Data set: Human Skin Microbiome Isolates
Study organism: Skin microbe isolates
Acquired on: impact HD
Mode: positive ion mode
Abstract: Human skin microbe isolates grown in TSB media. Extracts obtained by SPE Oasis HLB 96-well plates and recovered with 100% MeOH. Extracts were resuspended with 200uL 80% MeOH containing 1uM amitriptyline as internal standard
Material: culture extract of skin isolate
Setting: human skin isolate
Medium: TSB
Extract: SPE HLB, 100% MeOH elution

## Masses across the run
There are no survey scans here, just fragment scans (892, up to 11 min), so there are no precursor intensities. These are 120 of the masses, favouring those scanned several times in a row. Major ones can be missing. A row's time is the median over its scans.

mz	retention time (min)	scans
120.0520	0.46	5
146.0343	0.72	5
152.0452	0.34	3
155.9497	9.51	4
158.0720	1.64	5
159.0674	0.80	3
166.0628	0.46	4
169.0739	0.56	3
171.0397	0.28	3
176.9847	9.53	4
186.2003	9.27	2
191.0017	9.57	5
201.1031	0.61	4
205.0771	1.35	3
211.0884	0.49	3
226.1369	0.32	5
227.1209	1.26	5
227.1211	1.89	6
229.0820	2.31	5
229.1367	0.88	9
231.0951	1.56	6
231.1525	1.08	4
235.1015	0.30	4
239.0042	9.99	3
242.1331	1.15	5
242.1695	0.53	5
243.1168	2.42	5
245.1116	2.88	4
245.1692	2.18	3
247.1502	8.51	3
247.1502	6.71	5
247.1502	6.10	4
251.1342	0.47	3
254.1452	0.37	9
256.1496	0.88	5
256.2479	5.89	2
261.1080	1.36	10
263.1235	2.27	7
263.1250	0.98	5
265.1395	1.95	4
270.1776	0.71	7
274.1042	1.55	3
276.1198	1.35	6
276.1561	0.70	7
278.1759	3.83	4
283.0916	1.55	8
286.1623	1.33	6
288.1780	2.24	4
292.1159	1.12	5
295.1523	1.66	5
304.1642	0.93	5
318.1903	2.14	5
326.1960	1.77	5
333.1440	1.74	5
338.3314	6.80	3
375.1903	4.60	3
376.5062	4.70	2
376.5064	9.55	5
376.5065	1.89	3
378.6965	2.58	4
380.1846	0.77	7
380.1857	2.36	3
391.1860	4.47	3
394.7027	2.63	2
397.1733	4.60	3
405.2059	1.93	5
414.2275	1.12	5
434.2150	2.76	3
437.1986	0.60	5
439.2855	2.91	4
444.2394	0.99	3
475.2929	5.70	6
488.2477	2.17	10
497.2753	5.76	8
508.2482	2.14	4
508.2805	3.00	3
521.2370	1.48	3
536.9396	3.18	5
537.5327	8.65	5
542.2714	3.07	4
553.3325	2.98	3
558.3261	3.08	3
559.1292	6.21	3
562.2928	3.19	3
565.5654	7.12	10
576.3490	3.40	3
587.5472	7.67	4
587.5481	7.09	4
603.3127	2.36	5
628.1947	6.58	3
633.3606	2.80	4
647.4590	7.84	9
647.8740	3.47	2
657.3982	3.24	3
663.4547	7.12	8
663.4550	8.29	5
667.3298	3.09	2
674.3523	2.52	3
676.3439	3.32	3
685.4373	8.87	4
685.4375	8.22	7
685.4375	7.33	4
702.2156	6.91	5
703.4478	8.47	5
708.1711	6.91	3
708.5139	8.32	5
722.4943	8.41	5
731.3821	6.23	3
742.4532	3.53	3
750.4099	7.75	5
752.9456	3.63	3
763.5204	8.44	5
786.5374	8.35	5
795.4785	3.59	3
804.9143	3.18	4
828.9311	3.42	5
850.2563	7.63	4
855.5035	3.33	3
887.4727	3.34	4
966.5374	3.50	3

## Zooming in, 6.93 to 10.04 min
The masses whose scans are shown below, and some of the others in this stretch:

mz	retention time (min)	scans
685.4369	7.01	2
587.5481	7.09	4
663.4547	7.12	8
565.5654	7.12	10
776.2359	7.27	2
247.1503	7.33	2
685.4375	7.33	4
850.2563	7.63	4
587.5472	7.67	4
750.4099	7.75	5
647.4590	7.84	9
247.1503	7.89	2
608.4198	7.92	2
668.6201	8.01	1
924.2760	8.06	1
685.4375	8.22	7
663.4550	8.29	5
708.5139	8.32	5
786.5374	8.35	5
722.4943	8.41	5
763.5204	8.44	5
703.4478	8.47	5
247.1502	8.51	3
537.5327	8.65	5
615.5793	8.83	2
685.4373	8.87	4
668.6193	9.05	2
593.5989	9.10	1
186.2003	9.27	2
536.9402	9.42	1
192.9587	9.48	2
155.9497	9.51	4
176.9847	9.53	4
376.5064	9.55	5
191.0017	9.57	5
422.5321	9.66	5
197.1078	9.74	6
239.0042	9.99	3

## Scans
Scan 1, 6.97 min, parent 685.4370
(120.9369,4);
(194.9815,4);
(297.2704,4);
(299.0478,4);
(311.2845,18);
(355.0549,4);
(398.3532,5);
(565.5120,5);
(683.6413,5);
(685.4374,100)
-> [M+Na]+ of C42H63O4P; a weak lead is Tris(2,4-di-tert-butylphenyl)phosphate, CC(C)(C)c1ccc(OP(=O)(Oc2ccc(C(C)(C)C)cc2C(C)(C)C)Oc2ccc(C(C)(C)C)cc2C(C)(C)C)c(C(C)(C)C)c1 or something close to it. This ion alone may not settle the call. Confidence 0.67.
Fragment ions: 194.9815 C6H5NaO4P+ | 685.4374 precursor

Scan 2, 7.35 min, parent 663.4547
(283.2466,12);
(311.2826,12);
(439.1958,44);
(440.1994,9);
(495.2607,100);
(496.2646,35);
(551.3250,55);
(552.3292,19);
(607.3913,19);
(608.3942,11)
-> Composition C42H64O4P+; not identified further. A better scan would help confirm this. Some main peaks are unassigned, so the spectrum may be mixed.

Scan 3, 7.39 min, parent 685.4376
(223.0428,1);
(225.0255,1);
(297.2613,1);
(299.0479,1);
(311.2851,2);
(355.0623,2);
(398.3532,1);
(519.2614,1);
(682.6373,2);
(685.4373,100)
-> Best ion formula, uncertain: C37H67O7P2+. A better scan would help confirm this.

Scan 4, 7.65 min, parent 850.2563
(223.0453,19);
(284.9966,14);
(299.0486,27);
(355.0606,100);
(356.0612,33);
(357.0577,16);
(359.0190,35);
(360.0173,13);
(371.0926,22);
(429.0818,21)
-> Best ion formula, uncertain: C42H44NO18+. This ion alone may not settle the call. Confidence 0.78.
Fragment ions: 223.0453 C7H11O8+ | 284.9966 C6H7NO12+• | 360.0173 C9H12O15+• | 371.0926 C23H15O5+ | 429.0818 C21H17O10+

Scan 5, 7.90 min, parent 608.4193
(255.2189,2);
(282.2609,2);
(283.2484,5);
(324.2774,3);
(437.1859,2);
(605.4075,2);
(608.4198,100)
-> Best ion formula, uncertain: C31H64NO6P2+. A better scan would help confirm this.

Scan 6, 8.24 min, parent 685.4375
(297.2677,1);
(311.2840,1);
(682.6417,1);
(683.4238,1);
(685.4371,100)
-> Composition C42H63NaO4P+; not identified further. This ion alone may not settle the call.

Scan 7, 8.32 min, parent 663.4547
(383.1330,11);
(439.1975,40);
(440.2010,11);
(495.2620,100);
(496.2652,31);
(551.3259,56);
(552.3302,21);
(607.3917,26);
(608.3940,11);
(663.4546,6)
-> Composition C42H64O4P+; not identified further. A better scan would help confirm this.

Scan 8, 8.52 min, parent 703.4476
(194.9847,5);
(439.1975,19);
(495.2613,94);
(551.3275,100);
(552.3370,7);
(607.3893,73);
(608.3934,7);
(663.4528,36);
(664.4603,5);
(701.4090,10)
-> Best ion formula, uncertain: C42H65NaO5P+. Confidence 0.87.

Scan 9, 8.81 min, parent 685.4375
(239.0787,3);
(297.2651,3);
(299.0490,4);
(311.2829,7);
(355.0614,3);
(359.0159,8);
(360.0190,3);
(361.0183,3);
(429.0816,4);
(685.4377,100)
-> Best ion formula, uncertain: C42H63NaO4P+. This ion alone may not settle the call.

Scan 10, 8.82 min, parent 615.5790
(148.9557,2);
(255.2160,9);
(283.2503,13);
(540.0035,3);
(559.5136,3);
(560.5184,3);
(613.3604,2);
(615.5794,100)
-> Best ion formula, uncertain: C38H76N2NaO2+. A better scan would help confirm this.

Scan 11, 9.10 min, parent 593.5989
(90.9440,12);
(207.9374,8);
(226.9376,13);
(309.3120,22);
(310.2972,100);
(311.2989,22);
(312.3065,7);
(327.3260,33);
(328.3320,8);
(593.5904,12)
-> Ranked ion formulas (unconfirmed): C38H77N2O2+ 0.25. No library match.

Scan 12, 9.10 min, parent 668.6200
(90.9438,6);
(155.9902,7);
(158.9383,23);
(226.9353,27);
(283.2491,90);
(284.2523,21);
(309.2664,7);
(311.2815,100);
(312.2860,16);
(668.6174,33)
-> Best ion formula, uncertain: C41H82NO5+. The call may need more than this one scan.

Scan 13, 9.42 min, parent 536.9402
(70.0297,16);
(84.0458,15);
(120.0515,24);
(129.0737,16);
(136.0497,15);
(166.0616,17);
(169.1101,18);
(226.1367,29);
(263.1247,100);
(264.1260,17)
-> No formula scored well. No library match.

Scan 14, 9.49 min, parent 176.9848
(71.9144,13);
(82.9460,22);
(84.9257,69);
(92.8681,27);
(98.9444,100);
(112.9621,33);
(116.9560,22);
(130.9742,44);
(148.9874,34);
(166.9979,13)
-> Likely inorganic or metal-containing ion. Confidence 0.80.

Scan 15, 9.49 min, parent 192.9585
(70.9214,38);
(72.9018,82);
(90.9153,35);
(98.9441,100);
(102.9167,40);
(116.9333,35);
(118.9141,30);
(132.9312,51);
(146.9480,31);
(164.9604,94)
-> Likely inorganic or metal-containing ion. Confidence 0.80.

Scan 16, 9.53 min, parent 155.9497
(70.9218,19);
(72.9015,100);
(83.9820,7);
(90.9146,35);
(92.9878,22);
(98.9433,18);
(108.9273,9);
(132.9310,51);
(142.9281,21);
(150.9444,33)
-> Likely inorganic or metal-containing ion. Confidence 0.80.

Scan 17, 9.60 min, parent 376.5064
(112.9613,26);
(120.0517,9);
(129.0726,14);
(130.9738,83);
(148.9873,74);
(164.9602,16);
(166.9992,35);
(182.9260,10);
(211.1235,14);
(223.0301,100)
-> Likely inorganic or metal-containing ion. A better scan would help confirm this. Confidence 0.77.

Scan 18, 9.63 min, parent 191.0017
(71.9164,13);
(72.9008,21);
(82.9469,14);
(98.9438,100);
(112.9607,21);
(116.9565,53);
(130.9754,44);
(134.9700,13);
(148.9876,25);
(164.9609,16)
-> Likely inorganic or metal-containing ion. Confidence 0.80.

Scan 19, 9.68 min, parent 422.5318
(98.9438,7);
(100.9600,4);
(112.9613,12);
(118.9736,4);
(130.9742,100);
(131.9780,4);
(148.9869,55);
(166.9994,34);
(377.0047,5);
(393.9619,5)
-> Likely inorganic or metal-containing ion. Confidence 0.80.

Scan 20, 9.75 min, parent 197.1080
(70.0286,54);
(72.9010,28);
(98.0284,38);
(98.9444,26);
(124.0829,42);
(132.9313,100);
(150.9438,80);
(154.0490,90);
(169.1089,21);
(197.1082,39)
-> No formula scored well. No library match.

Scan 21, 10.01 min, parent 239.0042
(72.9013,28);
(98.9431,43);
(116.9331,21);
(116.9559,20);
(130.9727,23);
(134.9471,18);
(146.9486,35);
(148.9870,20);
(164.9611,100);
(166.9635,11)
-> Likely inorganic or metal-containing ion. Confidence 0.80.

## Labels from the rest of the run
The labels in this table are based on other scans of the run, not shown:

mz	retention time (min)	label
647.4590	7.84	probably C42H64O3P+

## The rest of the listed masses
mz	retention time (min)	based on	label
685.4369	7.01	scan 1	tentatively Tris(2,4-di-tert-butylphenyl)phosphate or an isomer, C42H63O4P [M+Na]+, usually a lab contaminant
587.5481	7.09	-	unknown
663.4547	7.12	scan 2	probably C42H64O4P+ (the spectrum may be mixed)
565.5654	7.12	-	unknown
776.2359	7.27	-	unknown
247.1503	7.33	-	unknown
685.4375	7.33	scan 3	tentatively C37H67O7P2+
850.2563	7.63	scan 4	tentatively C42H44NO18+
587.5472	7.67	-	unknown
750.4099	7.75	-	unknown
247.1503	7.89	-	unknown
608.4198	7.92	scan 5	tentatively C31H64NO6P2+
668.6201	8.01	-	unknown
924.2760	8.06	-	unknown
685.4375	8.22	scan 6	probably C42H63NaO4P+
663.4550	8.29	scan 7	probably C42H64O4P+
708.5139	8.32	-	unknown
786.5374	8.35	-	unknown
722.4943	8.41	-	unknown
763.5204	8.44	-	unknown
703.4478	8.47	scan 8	tentatively C42H65NaO5P+
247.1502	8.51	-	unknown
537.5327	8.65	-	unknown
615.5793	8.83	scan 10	tentatively C38H76N2NaO2+
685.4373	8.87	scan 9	tentatively C42H63NaO4P+
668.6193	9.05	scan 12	tentatively C41H82NO5+
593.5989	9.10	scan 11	unknown
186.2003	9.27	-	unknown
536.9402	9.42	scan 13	unknown
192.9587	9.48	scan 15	probably an inorganic or metal-containing ion
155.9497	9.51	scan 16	probably an inorganic or metal-containing ion
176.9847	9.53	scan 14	probably an inorganic or metal-containing ion
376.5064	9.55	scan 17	probably an inorganic or metal-containing ion
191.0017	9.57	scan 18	probably an inorganic or metal-containing ion
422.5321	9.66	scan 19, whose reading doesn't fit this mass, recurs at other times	unknown (perhaps background, or a peak's tail)
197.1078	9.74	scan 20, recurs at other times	unknown (perhaps background, or a peak's tail)
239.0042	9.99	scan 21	probably an inorganic or metal-containing ion